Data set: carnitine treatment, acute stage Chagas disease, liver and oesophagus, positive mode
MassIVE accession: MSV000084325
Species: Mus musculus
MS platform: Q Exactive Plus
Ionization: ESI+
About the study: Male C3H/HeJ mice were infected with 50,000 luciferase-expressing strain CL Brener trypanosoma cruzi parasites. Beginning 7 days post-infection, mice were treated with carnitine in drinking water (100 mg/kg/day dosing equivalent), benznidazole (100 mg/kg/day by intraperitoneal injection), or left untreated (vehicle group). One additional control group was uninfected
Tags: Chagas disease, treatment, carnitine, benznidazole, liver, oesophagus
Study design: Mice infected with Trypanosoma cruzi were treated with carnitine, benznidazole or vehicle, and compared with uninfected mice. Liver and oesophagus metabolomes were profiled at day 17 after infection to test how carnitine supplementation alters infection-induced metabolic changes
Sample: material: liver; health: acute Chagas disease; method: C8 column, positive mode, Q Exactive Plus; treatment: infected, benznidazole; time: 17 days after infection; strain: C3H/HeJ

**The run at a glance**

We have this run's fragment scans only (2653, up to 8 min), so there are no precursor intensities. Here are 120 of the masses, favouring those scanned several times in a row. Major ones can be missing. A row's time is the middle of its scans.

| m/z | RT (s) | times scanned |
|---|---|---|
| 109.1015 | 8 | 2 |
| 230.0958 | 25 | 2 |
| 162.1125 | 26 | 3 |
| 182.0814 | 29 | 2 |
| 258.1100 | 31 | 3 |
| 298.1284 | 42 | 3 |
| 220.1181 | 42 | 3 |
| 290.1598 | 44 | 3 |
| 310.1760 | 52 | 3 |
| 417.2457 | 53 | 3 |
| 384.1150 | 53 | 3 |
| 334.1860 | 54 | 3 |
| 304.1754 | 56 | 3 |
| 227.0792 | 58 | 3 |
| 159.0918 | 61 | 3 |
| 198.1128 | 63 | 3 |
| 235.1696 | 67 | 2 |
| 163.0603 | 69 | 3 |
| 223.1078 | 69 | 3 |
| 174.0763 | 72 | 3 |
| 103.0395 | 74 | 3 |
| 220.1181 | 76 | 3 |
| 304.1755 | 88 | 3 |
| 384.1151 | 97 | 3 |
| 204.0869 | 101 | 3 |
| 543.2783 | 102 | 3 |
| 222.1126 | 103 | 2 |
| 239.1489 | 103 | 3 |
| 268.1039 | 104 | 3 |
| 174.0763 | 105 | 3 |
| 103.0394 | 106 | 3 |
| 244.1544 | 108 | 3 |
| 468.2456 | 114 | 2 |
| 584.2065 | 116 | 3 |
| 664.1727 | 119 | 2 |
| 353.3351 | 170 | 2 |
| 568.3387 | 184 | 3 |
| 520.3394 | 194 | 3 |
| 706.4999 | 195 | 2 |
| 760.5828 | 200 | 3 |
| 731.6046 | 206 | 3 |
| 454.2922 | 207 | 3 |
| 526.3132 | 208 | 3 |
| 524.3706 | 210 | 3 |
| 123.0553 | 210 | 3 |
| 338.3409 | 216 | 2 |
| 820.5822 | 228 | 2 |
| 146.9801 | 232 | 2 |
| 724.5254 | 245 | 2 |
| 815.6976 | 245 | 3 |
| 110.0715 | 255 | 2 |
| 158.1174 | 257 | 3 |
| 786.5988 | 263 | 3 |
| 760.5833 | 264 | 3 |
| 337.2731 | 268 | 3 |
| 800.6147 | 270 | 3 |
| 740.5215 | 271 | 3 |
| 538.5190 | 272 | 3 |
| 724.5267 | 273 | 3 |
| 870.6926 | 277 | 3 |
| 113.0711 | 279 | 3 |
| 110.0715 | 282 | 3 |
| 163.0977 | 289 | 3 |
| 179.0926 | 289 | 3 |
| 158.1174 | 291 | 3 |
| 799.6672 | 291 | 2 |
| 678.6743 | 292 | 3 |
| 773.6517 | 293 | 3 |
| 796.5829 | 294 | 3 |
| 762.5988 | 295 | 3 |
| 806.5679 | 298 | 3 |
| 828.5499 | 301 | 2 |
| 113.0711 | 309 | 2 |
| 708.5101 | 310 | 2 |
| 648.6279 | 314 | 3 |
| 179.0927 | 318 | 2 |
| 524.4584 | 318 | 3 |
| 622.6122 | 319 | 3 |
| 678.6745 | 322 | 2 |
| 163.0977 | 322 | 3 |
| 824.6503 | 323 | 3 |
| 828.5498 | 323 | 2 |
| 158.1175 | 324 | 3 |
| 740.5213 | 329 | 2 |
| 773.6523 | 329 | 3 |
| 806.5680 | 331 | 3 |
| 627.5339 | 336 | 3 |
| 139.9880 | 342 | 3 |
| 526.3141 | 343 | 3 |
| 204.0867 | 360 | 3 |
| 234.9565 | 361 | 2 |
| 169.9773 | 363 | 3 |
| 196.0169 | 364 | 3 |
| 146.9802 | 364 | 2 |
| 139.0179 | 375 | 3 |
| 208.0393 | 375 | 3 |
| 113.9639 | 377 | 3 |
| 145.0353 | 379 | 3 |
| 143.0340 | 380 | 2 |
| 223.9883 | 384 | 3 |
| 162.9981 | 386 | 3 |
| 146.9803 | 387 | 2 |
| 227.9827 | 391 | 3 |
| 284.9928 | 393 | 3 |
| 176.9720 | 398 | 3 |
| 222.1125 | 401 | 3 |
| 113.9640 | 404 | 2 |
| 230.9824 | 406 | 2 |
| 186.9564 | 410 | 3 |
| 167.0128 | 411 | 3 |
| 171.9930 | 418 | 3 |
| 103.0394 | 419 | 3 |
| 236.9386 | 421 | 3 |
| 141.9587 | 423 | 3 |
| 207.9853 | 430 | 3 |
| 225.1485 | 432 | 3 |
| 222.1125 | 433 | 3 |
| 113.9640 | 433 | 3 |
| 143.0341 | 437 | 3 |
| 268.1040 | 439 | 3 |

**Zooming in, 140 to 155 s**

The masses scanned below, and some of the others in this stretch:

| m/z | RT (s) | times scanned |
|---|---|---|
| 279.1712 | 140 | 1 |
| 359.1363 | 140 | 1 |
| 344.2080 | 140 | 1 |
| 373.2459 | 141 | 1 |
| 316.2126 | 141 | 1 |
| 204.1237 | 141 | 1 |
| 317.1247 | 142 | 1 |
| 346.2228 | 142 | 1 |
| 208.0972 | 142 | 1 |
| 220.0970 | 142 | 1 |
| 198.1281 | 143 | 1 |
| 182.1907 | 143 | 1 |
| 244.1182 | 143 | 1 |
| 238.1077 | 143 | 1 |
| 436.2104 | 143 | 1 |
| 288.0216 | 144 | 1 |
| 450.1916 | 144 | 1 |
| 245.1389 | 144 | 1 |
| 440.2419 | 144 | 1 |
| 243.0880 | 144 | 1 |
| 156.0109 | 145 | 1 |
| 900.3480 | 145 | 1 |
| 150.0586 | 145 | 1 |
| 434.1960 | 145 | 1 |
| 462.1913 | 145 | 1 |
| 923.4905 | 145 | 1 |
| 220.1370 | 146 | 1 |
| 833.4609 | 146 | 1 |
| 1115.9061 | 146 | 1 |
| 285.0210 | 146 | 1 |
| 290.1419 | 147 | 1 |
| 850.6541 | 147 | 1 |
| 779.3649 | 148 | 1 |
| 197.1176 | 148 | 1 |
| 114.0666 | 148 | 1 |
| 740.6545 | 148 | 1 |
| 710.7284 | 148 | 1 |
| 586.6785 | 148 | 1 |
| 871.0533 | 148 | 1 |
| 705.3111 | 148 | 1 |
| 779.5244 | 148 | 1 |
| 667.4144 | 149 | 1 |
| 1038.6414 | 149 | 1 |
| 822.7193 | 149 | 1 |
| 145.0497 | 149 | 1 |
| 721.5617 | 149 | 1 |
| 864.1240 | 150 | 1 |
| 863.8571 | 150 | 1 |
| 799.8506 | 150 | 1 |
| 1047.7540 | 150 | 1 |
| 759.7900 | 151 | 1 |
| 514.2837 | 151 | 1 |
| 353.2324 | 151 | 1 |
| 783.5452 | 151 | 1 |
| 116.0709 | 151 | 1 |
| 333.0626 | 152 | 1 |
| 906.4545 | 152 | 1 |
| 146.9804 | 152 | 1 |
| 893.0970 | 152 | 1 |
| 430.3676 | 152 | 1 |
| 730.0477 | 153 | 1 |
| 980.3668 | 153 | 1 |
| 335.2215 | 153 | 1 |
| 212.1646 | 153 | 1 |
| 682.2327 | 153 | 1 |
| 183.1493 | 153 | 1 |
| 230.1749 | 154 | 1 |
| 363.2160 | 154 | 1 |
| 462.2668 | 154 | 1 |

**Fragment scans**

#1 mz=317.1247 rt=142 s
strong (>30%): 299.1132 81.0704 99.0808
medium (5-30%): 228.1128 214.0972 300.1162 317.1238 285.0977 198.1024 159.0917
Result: C15H17N4O4+; most likely C15H16N4O4 as [M+H]+. No structure assigned. A better scan would help confirm this. Confidence 0.74.
Annotated peaks: m/z 81.0704 C6H9+ | m/z 99.0808 C6H11O+ | m/z 159.0917 C10H11N2+ | m/z 198.1024 C12H12N3+ | m/z 214.0972 C12H12N3O+ | m/z 228.1128 C13H14N3O+ | m/z 285.0977 C14H13N4O3+ | m/z 299.1132 C15H15N4O3+ | m/z 317.1238 C15H17N4O4+ precursor

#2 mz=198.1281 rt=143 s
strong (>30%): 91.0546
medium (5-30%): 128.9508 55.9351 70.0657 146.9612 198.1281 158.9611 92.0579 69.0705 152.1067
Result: Best ion formula, uncertain: C14H16N+. Confidence 0.80.
Annotated peaks: m/z 69.0705 C5H9+ | m/z 70.0657 C4H8N+ | m/z 91.0546 C7H7+ | m/z 198.1281 C14H16N+ precursor

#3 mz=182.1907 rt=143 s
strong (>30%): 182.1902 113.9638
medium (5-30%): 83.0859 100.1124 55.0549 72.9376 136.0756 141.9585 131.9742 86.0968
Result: The ion is C12H24N+.

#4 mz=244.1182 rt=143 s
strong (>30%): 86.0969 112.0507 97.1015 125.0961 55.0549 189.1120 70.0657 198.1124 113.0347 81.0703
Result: Best ion formula, uncertain: C11H18NO5+. Confidence 0.80.
Annotated peaks: m/z 55.0549 C4H7+ | m/z 70.0657 C4H8N+ | m/z 81.0703 C6H9+ | m/z 86.0969 C5H12N+ | m/z 97.1015 C7H13+ | m/z 125.0961 C8H13O+ | m/z 189.1120 C9H17O4+ | m/z 198.1124 C10H16NO3+

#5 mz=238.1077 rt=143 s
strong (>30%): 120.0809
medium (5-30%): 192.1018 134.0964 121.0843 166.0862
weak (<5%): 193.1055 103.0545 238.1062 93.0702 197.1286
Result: Tentatively N-lactoyl-phenylalanine, CC(O)C(=O)NC(Cc1ccccc1)C(=O)O (C12H15NO4, [M+H]+). Confidence 0.58. Class: Carboxylic acids and derivatives.
Annotated peaks: m/z 120.0809 C8H10N+ | m/z 134.0964 C9H12N+ | m/z 166.0862 C9H12NO2+ | m/z 192.1018 C11H14NO2+ | m/z 238.1062 C12H16NO4+ precursor
Possible structures for C12H15NO4 [M+H]+ (probability): N-lactoyl-phenylalanine, CC(O)C(=O)NC(Cc1ccccc1)C(=O)O (0.58) | 3-hydroxypropionyl phenylalanine, O=C(CCO)NC(Cc1ccccc1)C(=O)O (0.07) | something else (0.35)

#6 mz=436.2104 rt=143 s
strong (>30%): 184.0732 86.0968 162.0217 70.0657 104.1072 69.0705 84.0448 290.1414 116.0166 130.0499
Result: By mass alone: 130.0499 C5H8NO3+, 104.1072 C5H14NO+, 86.0968 C5H12N+, 84.0448 C4H6NO+, 70.0657 C4H8N+, 69.0705 C5H9+. Often a marker: 104.1072 (choline), 84.0448 (glutamate or glutamine fragment), 70.0657 (proline immonium); isomers are possible. Ranked ion formulas (unconfirmed): C18H34N3O7S+, score 0.20. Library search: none.

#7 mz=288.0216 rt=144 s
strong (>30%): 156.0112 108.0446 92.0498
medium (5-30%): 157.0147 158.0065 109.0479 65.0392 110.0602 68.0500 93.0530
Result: Tentatively Cc1onc(NS(=O)(=O)c2ccc(N)cc2)c1Cl (C10H10ClN3O3S, [M+H]+). A better scan would help confirm this. Confidence 0.51.
Annotated peaks: m/z 65.0392 C5H5+ | m/z 68.0500 C4H6N+ | m/z 92.0498 C6H6N+ | m/z 108.0446 C6H6NO+ | m/z 110.0602 C6H8NO+ | m/z 156.0112 C6H6NO2S+
Possible structures for C10H10ClN3O3S [M+H]+ (probability): Cc1onc(NS(=O)(=O)c2ccc(N)cc2)c1Cl (0.51) | something else (0.49)

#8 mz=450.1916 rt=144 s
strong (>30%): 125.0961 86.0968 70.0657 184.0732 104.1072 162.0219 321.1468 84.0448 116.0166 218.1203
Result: By mass alone: 104.1072 C5H14NO+, 86.0968 C5H12N+, 84.0448 C4H6NO+, 70.0657 C4H8N+. Often a marker: 104.1072 (choline), 84.0448 (glutamate or glutamine fragment), 70.0657 (proline immonium); isomers are possible. Formula: undetermined. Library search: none.

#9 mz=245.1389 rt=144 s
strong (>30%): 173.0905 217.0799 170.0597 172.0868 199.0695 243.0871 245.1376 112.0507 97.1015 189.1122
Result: By mass alone: 172.0868 C10H10N3+, 112.0507 C4H6N3O+, 97.1015 C7H13+. Formula: undetermined. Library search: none.

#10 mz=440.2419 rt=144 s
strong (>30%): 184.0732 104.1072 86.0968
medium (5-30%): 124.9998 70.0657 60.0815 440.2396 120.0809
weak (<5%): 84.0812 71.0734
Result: Tentatively the lipid PC 11:0 (C19H38NO8P, [M+H]+). Confidence 0.93.
Annotated peaks: m/z 60.0815 C3H10N+ | m/z 70.0657 C4H8N+ | m/z 84.0812 C5H10N+ | m/z 86.0968 C5H12N+ | m/z 104.1072 C5H14NO+ | m/z 120.0809 C8H10N+ | m/z 124.9998 C2H6O4P+ | m/z 184.0732 C5H15NO4P+ | m/z 440.2396 C19H39NO8P+ precursor

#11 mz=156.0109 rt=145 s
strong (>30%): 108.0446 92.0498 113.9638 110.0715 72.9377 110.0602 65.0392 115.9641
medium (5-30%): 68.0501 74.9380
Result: C6H6NO2S+; most likely C6H5NO2S as [M+H]+. No structure assigned. Some main peaks are unassigned, so the spectrum may be mixed.

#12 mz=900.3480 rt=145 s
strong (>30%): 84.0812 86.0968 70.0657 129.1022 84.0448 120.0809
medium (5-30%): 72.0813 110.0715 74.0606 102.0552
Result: By mass alone: 120.0809 C8H10N+, 110.0715 C5H8N3+, 102.0552 C4H8NO2+, 86.0968 C5H12N+, 84.0812 C5H10N+, 84.0448 C4H6NO+, 74.0606 C3H8NO+, 72.0813 C4H10N+, 70.0657 C4H8N+. Often a marker: 120.0809 (phenylalanine immonium), 110.0715 (histidine immonium), 86.0968 (leucine or isoleucine immonium); isomers are possible. Formula: undetermined. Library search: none.

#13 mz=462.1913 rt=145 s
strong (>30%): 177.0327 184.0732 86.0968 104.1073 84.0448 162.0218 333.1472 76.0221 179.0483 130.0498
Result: By mass alone: 130.0498 C5H8NO3+, 104.1073 C5H14NO+, 86.0968 C5H12N+, 84.0448 C4H6NO+. Often a marker: 104.1073 (choline), 84.0448 (glutamate or glutamine fragment); isomers are possible. Ranked ion formulas (unconfirmed): C19H32N3O8S+, score 0.18. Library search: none.

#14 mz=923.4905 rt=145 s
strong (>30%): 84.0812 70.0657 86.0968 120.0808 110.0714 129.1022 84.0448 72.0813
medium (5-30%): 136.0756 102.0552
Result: By mass alone: 120.0808 C8H10N+, 110.0714 C5H8N3+, 102.0552 C4H8NO2+, 86.0968 C5H12N+, 84.0812 C5H10N+, 84.0448 C4H6NO+, 72.0813 C4H10N+, 70.0657 C4H8N+. Often a marker: 120.0808 (phenylalanine immonium), 110.0714 (histidine immonium), 86.0968 (leucine or isoleucine immonium); isomers are possible. Formula: undetermined. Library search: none.

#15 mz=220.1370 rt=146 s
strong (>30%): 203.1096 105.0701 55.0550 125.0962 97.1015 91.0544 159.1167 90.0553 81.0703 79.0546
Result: Best ion formula, uncertain: C10H22NO2S+. The call may need more than this one scan. Confidence 0.80.
Annotated peaks: m/z 55.0550 C4H7+ | m/z 79.0546 C6H7+ | m/z 81.0703 C6H9+ | m/z 90.0553 C3H8NO2+ | m/z 91.0544 C7H7+ | m/z 97.1015 C7H13+ | m/z 105.0701 C8H9+ | m/z 125.0962 C8H13O+ | m/z 203.1096 C10H19O2S+

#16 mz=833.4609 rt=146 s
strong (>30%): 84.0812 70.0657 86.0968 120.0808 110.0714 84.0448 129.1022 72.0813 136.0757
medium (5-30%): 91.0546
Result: By mass alone: 120.0808 C8H10N+, 110.0714 C5H8N3+, 91.0546 C7H7+, 86.0968 C5H12N+, 84.0812 C5H10N+, 84.0448 C4H6NO+, 72.0813 C4H10N+, 70.0657 C4H8N+. Often a marker: 120.0808 (phenylalanine immonium), 110.0714 (histidine immonium), 91.0546 (benzyl or tropylium); isomers are possible. Formula: undetermined. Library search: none.

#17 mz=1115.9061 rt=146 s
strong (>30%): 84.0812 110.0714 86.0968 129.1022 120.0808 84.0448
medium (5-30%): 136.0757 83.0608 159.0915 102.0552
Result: By mass alone: 159.0915 C10H11N2+, 120.0808 C8H10N+, 110.0714 C5H8N3+, 102.0552 C4H8NO2+, 86.0968 C5H12N+, 84.0812 C5H10N+, 84.0448 C4H6NO+, 83.0608 C4H7N2+. Often a marker: 120.0808 (phenylalanine immonium), 110.0714 (histidine immonium), 86.0968 (leucine or isoleucine immonium); isomers are possible. Formula: undetermined. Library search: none.

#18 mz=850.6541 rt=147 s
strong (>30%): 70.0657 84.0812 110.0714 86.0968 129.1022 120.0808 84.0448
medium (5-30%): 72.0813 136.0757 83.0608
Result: By mass alone: 120.0808 C8H10N+, 110.0714 C5H8N3+, 86.0968 C5H12N+, 84.0812 C5H10N+, 84.0448 C4H6NO+, 83.0608 C4H7N2+, 72.0813 C4H10N+, 70.0657 C4H8N+. Often a marker: 120.0808 (phenylalanine immonium), 110.0714 (histidine immonium), 86.0968 (leucine or isoleucine immonium); isomers are possible. Formula: undetermined. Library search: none.

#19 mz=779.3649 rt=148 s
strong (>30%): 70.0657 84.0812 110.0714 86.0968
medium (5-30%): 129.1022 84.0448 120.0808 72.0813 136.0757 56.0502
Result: By mass alone: 120.0808 C8H10N+, 110.0714 C5H8N3+, 86.0968 C5H12N+, 84.0812 C5H10N+, 84.0448 C4H6NO+, 72.0813 C4H10N+, 70.0657 C4H8N+, 56.0502 C3H6N+. Often a marker: 120.0808 (phenylalanine immonium), 110.0714 (histidine immonium), 86.0968 (leucine or isoleucine immonium); isomers are possible. Formula: undetermined. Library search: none.

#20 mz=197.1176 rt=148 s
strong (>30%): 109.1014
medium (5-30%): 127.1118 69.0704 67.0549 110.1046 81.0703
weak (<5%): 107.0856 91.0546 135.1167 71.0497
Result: Best ion formula, uncertain: C11H17O3+. A better scan would help confirm this. Confidence 0.88.
Annotated peaks: m/z 67.0549 C5H7+ | m/z 69.0704 C5H9+ | m/z 71.0497 C4H7O+ | m/z 81.0703 C6H9+ | m/z 91.0546 C7H7+ | m/z 107.0856 C8H11+ | m/z 109.1014 C8H13+ | m/z 127.1118 C8H15O+ | m/z 135.1167 C10H15+

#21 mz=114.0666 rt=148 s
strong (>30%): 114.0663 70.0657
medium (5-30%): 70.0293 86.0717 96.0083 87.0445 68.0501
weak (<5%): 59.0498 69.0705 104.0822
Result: C4H8N3O+; most likely C4H7N3O as [M+H]+. No structure assigned.

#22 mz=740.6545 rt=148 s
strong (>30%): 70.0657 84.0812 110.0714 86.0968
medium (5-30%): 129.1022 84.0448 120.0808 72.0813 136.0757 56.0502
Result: By mass alone: 120.0808 C8H10N+, 110.0714 C5H8N3+, 86.0968 C5H12N+, 84.0812 C5H10N+, 84.0448 C4H6NO+, 72.0813 C4H10N+, 70.0657 C4H8N+, 56.0502 C3H6N+. Often a marker: 120.0808 (phenylalanine immonium), 110.0714 (histidine immonium), 86.0968 (leucine or isoleucine immonium); isomers are possible. Formula: undetermined. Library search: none.

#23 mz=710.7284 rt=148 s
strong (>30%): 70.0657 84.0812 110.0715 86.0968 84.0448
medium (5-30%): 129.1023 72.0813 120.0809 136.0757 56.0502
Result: By mass alone: 120.0809 C8H10N+, 110.0715 C5H8N3+, 86.0968 C5H12N+, 84.0812 C5H10N+, 84.0448 C4H6NO+, 72.0813 C4H10N+, 70.0657 C4H8N+, 56.0502 C3H6N+. Often a marker: 120.0809 (phenylalanine immonium), 110.0715 (histidine immonium), 86.0968 (leucine or isoleucine immonium); isomers are possible. Formula: undetermined. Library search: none.

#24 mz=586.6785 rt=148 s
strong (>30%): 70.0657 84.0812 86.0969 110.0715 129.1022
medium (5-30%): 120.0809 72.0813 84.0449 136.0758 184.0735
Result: By mass alone: 120.0809 C8H10N+, 110.0715 C5H8N3+, 86.0969 C5H12N+, 84.0812 C5H10N+, 84.0449 C4H6NO+, 72.0813 C4H10N+, 70.0657 C4H8N+. Often a marker: 120.0809 (phenylalanine immonium), 110.0715 (histidine immonium), 84.0812 (lysine or pipecolate immonium); isomers are possible. Formula: undetermined. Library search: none.

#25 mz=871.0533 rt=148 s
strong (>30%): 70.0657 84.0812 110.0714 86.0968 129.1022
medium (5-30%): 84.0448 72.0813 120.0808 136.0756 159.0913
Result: By mass alone: 159.0913 C10H11N2+, 120.0808 C8H10N+, 110.0714 C5H8N3+, 86.0968 C5H12N+, 84.0812 C5H10N+, 84.0448 C4H6NO+, 72.0813 C4H10N+, 70.0657 C4H8N+. Often a marker: 120.0808 (phenylalanine immonium), 110.0714 (histidine immonium), 86.0968 (leucine or isoleucine immonium); isomers are possible. Formula: undetermined. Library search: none.

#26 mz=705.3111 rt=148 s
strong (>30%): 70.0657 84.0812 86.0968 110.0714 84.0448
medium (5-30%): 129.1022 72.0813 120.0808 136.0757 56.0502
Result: By mass alone: 120.0808 C8H10N+, 110.0714 C5H8N3+, 86.0968 C5H12N+, 84.0812 C5H10N+, 84.0448 C4H6NO+, 72.0813 C4H10N+, 70.0657 C4H8N+, 56.0502 C3H6N+. Often a marker: 120.0808 (phenylalanine immonium), 110.0714 (histidine immonium), 86.0968 (leucine or isoleucine immonium); isomers are possible. Formula: undetermined. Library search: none.

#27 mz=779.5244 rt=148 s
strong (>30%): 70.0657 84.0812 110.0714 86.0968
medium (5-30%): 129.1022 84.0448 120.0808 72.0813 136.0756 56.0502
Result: By mass alone: 120.0808 C8H10N+, 110.0714 C5H8N3+, 86.0968 C5H12N+, 84.0812 C5H10N+, 84.0448 C4H6NO+, 72.0813 C4H10N+, 70.0657 C4H8N+, 56.0502 C3H6N+. Often a marker: 120.0808 (phenylalanine immonium), 110.0714 (histidine immonium), 86.0968 (leucine or isoleucine immonium); isomers are possible. Formula: undetermined. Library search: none.

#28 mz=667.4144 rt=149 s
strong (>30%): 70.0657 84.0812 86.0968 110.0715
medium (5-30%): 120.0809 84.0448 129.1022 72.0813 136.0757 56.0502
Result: By mass alone: 120.0809 C8H10N+, 110.0715 C5H8N3+, 86.0968 C5H12N+, 84.0812 C5H10N+, 84.0448 C4H6NO+, 72.0813 C4H10N+, 70.0657 C4H8N+, 56.0502 C3H6N+. Often a marker: 120.0809 (phenylalanine immonium), 110.0715 (histidine immonium), 86.0968 (leucine or isoleucine immonium); isomers are possible. Formula: undetermined. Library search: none.

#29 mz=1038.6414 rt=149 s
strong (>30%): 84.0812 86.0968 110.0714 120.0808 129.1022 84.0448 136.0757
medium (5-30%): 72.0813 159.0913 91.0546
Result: By mass alone: 159.0913 C10H11N2+, 120.0808 C8H10N+, 110.0714 C5H8N3+, 91.0546 C7H7+, 86.0968 C5H12N+, 84.0812 C5H10N+, 84.0448 C4H6NO+, 72.0813 C4H10N+. Often a marker: 159.0913 (tryptophan immonium), 120.0808 (phenylalanine immonium), 110.0714 (histidine immonium); isomers are possible. Formula: undetermined. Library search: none.

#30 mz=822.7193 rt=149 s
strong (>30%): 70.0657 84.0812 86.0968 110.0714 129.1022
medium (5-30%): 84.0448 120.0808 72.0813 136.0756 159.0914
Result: By mass alone: 159.0914 C10H11N2+, 120.0808 C8H10N+, 110.0714 C5H8N3+, 86.0968 C5H12N+, 84.0812 C5H10N+, 84.0448 C4H6NO+, 72.0813 C4H10N+, 70.0657 C4H8N+. Often a marker: 120.0808 (phenylalanine immonium), 110.0714 (histidine immonium), 86.0968 (leucine or isoleucine immonium); isomers are possible. Formula: undetermined. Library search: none.

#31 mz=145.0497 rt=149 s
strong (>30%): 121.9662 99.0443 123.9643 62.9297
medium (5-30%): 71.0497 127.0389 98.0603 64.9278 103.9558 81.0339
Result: The ion is C6H9O4+. Some main peaks are unassigned, so the spectrum may be mixed.

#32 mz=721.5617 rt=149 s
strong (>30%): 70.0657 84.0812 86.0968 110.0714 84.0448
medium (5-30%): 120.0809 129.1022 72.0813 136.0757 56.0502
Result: By mass alone: 120.0809 C8H10N+, 110.0714 C5H8N3+, 86.0968 C5H12N+, 84.0812 C5H10N+, 84.0448 C4H6NO+, 72.0813 C4H10N+, 70.0657 C4H8N+, 56.0502 C3H6N+. Often a marker: 120.0809 (phenylalanine immonium), 110.0714 (histidine immonium), 86.0968 (leucine or isoleucine immonium); isomers are possible. Formula: undetermined. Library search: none.

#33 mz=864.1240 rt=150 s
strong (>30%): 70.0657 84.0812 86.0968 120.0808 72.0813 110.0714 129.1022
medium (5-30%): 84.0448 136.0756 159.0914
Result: By mass alone: 159.0914 C10H11N2+, 120.0808 C8H10N+, 110.0714 C5H8N3+, 86.0968 C5H12N+, 84.0812 C5H10N+, 84.0448 C4H6NO+, 72.0813 C4H10N+, 70.0657 C4H8N+. Often a marker: 120.0808 (phenylalanine immonium), 110.0714 (histidine immonium), 86.0968 (leucine or isoleucine immonium); isomers are possible. Formula: undetermined. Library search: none.

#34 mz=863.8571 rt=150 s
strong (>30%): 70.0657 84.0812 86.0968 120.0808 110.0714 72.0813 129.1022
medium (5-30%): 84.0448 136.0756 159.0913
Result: By mass alone: 159.0913 C10H11N2+, 120.0808 C8H10N+, 110.0714 C5H8N3+, 86.0968 C5H12N+, 84.0812 C5H10N+, 84.0448 C4H6NO+, 72.0813 C4H10N+, 70.0657 C4H8N+. Often a marker: 120.0808 (phenylalanine immonium), 110.0714 (histidine immonium), 86.0968 (leucine or isoleucine immonium); isomers are possible. Formula: undetermined. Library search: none.

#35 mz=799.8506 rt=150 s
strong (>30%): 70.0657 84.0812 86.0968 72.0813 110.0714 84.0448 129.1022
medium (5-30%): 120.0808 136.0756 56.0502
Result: By mass alone: 120.0808 C8H10N+, 110.0714 C5H8N3+, 86.0968 C5H12N+, 84.0812 C5H10N+, 84.0448 C4H6NO+, 72.0813 C4H10N+, 70.0657 C4H8N+, 56.0502 C3H6N+. Often a marker: 120.0808 (phenylalanine immonium), 110.0714 (histidine immonium), 86.0968 (leucine or isoleucine immonium); isomers are possible. Formula: undetermined. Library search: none.

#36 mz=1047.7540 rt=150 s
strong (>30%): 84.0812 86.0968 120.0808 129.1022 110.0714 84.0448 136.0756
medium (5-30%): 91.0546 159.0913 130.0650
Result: By mass alone: 159.0913 C10H11N2+, 130.0650 C9H8N+, 120.0808 C8H10N+, 110.0714 C5H8N3+, 91.0546 C7H7+, 86.0968 C5H12N+, 84.0812 C5H10N+, 84.0448 C4H6NO+. Often a marker: 159.0913 (tryptophan immonium), 120.0808 (phenylalanine immonium), 110.0714 (histidine immonium); isomers are possible. Formula: undetermined. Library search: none.

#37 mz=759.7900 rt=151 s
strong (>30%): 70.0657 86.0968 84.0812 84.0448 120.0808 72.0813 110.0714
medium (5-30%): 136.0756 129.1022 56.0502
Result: By mass alone: 120.0808 C8H10N+, 110.0714 C5H8N3+, 86.0968 C5H12N+, 84.0812 C5H10N+, 84.0448 C4H6NO+, 72.0813 C4H10N+, 70.0657 C4H8N+, 56.0502 C3H6N+. Often a marker: 120.0808 (phenylalanine immonium), 110.0714 (histidine immonium), 86.0968 (leucine or isoleucine immonium); isomers are possible. Formula: undetermined. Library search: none.

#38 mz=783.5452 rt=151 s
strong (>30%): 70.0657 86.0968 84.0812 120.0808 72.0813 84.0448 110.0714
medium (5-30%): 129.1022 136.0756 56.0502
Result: By mass alone: 120.0808 C8H10N+, 110.0714 C5H8N3+, 86.0968 C5H12N+, 84.0812 C5H10N+, 84.0448 C4H6NO+, 72.0813 C4H10N+, 70.0657 C4H8N+, 56.0502 C3H6N+. Often a marker: 120.0808 (phenylalanine immonium), 110.0714 (histidine immonium), 86.0968 (leucine or isoleucine immonium); isomers are possible. Formula: undetermined. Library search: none.

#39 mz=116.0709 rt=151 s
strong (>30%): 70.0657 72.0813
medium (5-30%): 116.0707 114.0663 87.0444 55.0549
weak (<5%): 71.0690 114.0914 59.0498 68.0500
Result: Tentatively Proline, O=C(O)C1CCCN1 (C5H9NO2, [M+H]+). Confidence 0.68. Class: Carboxylic acids and derivatives.
Annotated peaks: m/z 55.0549 C4H7+ | m/z 70.0657 C4H8N+ | m/z 72.0813 C4H10N+ | m/z 87.0444 C4H7O2+ | m/z 116.0707 C5H10NO2+ precursor
Possible structures for C5H9NO2 [M+H]+ (probability): Proline, O=C(O)C1CCCN1 (0.68) | 2-imino-3-methylbutanoic acid, CC(C)C(=N)C(=O)O (0.04) | 2-(prop-1-enylamino)acetic acid, CC=CNCC(=O)O (0.03) | something else (0.25)

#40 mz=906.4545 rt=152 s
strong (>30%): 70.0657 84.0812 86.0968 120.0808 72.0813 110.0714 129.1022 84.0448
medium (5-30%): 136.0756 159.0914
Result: By mass alone: 159.0914 C10H11N2+, 120.0808 C8H10N+, 110.0714 C5H8N3+, 86.0968 C5H12N+, 84.0812 C5H10N+, 84.0448 C4H6NO+, 72.0813 C4H10N+, 70.0657 C4H8N+. Often a marker: 120.0808 (phenylalanine immonium), 110.0714 (histidine immonium), 86.0968 (leucine or isoleucine immonium); isomers are possible. Formula: undetermined. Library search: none.

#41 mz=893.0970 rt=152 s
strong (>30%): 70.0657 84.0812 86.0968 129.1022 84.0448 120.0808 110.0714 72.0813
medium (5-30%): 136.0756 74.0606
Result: By mass alone: 120.0808 C8H10N+, 110.0714 C5H8N3+, 86.0968 C5H12N+, 84.0812 C5H10N+, 84.0448 C4H6NO+, 74.0606 C3H8NO+, 72.0813 C4H10N+, 70.0657 C4H8N+. Often a marker: 120.0808 (phenylalanine immonium), 110.0714 (histidine immonium), 86.0968 (leucine or isoleucine immonium); isomers are possible. Formula: undetermined. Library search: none.

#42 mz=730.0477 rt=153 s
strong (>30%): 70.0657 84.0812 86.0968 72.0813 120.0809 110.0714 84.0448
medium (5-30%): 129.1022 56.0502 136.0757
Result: By mass alone: 120.0809 C8H10N+, 110.0714 C5H8N3+, 86.0968 C5H12N+, 84.0812 C5H10N+, 84.0448 C4H6NO+, 72.0813 C4H10N+, 70.0657 C4H8N+, 56.0502 C3H6N+. Often a marker: 120.0809 (phenylalanine immonium), 110.0714 (histidine immonium), 86.0968 (leucine or isoleucine immonium); isomers are possible. Formula: undetermined. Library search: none.

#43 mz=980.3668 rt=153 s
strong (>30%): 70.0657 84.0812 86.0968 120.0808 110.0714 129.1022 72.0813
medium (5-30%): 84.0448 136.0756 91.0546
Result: By mass alone: 120.0808 C8H10N+, 110.0714 C5H8N3+, 91.0546 C7H7+, 86.0968 C5H12N+, 84.0812 C5H10N+, 84.0448 C4H6NO+, 72.0813 C4H10N+, 70.0657 C4H8N+. Often a marker: 120.0808 (phenylalanine immonium), 110.0714 (histidine immonium), 86.0968 (leucine or isoleucine immonium); isomers are possible. Formula: undetermined. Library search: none.

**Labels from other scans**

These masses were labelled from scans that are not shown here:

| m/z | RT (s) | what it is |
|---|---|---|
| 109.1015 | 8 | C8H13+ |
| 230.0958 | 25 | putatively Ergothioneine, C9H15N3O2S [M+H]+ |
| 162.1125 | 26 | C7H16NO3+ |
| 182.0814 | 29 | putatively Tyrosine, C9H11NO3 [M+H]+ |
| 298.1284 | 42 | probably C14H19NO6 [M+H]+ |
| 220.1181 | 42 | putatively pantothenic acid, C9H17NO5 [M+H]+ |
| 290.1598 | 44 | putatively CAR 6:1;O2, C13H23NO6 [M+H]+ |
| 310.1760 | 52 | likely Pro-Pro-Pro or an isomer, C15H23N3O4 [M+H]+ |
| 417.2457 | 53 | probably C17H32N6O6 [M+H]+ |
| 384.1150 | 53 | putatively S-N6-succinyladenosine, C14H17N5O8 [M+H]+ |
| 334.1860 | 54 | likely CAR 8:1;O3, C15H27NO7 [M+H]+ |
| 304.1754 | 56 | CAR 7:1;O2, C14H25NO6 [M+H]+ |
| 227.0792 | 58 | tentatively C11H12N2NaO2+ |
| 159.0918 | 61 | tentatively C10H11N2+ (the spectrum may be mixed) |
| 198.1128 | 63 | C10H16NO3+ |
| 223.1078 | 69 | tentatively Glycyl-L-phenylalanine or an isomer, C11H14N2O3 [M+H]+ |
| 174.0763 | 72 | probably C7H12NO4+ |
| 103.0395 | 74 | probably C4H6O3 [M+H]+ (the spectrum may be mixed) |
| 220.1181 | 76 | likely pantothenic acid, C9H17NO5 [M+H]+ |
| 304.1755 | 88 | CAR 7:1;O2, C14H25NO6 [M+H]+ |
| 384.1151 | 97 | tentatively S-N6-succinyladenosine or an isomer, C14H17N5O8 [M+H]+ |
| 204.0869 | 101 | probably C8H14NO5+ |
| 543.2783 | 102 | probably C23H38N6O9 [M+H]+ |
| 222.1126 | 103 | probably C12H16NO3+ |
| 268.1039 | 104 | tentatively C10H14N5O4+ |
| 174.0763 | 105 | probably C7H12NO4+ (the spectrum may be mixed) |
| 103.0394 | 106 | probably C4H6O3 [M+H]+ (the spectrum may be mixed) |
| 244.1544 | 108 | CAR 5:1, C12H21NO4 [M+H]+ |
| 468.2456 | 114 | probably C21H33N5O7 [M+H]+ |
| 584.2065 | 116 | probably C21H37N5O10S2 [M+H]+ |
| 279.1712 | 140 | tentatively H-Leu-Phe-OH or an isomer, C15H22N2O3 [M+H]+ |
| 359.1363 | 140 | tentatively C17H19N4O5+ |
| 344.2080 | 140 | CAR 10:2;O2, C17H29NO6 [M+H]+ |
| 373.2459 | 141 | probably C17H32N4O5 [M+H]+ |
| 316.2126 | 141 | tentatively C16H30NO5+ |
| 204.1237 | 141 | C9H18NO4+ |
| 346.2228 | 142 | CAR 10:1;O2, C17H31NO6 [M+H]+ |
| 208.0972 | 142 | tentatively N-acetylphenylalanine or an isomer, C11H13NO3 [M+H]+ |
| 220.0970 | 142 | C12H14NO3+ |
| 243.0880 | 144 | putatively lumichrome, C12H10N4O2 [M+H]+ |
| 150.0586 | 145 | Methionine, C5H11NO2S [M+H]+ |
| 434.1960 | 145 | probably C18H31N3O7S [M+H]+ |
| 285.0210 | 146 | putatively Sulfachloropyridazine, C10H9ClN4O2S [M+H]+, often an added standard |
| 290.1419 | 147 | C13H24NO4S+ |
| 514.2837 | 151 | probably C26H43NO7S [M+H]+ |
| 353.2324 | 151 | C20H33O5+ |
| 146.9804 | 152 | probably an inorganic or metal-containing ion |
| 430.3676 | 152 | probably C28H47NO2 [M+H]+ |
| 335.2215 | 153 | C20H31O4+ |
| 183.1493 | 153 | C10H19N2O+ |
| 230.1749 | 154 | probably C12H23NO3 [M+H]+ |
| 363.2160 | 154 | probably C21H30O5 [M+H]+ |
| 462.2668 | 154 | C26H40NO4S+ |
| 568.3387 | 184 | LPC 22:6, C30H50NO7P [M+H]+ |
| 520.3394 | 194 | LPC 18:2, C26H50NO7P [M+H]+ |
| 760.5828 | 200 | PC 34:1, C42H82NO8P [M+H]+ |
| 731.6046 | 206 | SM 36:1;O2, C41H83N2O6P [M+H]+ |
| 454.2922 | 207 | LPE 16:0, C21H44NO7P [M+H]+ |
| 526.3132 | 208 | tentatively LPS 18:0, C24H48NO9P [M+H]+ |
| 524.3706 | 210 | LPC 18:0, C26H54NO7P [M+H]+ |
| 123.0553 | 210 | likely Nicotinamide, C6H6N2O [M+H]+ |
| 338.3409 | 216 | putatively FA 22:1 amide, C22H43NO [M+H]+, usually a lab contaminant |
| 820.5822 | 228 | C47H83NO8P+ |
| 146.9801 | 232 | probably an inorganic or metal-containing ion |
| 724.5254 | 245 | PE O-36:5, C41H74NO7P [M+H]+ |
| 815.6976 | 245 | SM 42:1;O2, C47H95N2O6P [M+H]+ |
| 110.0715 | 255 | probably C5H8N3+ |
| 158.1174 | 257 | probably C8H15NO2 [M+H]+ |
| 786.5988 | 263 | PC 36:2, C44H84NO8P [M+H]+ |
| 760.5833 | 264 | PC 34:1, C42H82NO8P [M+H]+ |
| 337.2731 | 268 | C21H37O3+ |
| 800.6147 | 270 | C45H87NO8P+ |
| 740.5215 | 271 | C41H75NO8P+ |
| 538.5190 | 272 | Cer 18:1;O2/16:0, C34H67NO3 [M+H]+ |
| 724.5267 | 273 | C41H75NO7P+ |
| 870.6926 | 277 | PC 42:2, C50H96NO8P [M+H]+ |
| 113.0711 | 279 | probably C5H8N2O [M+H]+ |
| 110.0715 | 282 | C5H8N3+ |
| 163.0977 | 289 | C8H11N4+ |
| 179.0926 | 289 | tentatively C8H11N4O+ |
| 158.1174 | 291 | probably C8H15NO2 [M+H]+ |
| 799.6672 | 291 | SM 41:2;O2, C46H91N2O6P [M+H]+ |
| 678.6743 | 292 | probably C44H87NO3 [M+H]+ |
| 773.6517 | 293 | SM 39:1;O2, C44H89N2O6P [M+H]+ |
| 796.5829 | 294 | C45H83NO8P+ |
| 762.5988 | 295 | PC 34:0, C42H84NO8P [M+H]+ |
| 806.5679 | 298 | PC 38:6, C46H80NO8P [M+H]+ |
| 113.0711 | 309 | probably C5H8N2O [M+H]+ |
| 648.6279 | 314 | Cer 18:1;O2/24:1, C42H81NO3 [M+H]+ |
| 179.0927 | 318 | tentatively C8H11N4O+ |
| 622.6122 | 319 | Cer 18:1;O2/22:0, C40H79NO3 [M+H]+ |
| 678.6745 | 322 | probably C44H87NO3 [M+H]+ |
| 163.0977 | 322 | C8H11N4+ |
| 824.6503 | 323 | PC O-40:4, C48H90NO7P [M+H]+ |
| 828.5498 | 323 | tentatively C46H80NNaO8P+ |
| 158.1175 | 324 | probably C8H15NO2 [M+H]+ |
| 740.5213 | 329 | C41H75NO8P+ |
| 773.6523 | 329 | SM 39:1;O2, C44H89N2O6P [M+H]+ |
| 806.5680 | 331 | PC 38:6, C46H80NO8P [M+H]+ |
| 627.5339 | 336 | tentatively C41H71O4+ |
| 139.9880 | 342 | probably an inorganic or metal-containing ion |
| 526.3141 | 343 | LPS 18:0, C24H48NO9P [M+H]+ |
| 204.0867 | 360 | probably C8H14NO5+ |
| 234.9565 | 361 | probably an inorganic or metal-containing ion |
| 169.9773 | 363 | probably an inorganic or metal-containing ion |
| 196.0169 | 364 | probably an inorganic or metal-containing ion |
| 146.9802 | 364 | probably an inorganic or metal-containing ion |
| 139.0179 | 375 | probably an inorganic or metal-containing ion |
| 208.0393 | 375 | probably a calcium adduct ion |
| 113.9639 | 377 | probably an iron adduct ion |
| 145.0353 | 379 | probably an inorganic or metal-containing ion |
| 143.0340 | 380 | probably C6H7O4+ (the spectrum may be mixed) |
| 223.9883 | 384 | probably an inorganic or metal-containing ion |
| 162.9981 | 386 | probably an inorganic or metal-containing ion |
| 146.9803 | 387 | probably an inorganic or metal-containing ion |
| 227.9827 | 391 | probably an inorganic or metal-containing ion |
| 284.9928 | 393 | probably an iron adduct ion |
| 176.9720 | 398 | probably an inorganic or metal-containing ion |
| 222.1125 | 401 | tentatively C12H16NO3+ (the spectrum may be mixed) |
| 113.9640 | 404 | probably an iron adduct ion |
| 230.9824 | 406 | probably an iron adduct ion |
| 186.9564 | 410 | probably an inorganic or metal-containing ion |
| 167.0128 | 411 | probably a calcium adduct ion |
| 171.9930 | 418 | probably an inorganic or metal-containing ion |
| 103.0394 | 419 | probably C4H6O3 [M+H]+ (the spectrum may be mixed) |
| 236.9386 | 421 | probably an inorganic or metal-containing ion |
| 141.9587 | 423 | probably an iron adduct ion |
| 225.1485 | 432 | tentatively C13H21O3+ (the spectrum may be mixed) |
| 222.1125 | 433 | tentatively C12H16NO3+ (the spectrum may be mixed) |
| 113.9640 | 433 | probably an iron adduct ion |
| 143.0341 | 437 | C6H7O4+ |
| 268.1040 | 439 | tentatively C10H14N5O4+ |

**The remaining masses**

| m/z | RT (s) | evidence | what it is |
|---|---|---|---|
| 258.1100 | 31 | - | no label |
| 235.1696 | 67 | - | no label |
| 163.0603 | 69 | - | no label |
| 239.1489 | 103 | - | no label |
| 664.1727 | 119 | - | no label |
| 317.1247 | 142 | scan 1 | probably C15H16N4O4 [M+H]+ |
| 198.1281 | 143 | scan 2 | tentatively C14H16N+ |
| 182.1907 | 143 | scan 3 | probably C12H24N+ |
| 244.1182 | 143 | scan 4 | tentatively C11H18NO5+ |
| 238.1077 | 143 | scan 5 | tentatively N-lactoyl-phenylalanine, C12H15NO4 [M+H]+ |
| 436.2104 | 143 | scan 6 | no label |
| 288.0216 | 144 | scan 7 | tentatively Cc1onc(NS(=O)(=O)c2ccc(N)cc2)c1Cl, C10H10ClN3O3S [M+H]+, often an added standard |
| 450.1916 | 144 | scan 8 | no label |
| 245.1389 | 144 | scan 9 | no label |
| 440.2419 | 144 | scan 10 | tentatively PC 11:0, C19H38NO8P [M+H]+ |
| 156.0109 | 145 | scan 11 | probably C6H5NO2S [M+H]+ (the spectrum may be mixed) |
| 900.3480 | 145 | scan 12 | no label |
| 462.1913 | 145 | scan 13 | no label |
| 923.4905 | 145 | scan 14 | no label |
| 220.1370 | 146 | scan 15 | tentatively C10H22NO2S+ |
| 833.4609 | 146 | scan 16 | no label |
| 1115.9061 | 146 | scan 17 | no label |
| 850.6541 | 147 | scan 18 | no label |
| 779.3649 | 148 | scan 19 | no label |
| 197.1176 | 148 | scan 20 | tentatively C11H17O3+ |
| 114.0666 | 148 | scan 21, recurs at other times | probably C4H7N3O [M+H]+ (perhaps background, or a peak's tail) |
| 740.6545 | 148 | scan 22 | no label |
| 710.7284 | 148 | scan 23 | no label |
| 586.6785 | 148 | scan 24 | no label |
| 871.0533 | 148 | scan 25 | no label |
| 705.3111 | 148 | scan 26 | no label |
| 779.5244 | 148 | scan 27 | no label |
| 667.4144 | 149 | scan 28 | no label |
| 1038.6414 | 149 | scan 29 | no label |
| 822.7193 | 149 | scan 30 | no label |
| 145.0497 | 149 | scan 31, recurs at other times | probably C6H9O4+ (the spectrum may be mixed) (perhaps background, or a peak's tail) |
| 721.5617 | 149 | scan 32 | no label |
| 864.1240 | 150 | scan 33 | no label |
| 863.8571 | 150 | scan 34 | no label |
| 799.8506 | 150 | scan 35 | no label |
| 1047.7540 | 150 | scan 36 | no label |
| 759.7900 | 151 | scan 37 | no label |
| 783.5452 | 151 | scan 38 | no label |
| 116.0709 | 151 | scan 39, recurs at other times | tentatively Proline, C5H9NO2 [M+H]+ (perhaps background, or a peak's tail) |
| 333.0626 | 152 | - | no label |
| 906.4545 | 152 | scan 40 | no label |
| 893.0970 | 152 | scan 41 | no label |
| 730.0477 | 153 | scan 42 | no label |
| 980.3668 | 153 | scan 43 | no label |
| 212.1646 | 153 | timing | probably [M+H-H2O]+ of the molecule that gives 230.1749 (C12H23NO3) |
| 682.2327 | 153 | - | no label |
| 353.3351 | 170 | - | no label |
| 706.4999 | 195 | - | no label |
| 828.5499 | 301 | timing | probably [M+Na]+ of the molecule that gives 806.5679 (PC 38:6) |
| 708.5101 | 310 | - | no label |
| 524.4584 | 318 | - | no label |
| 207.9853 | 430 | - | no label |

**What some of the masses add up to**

- At 154 s, 2 masses probably come from one molecule, C12H23NO3: 230.1749 [M+H]+ and 212.1646 [M+H-H2O]+.
- At 298 s, 2 masses probably come from one molecule, PC 38:6 (C46H80NO8P): 806.5679 [M+H]+ and 828.5499 [M+Na]+.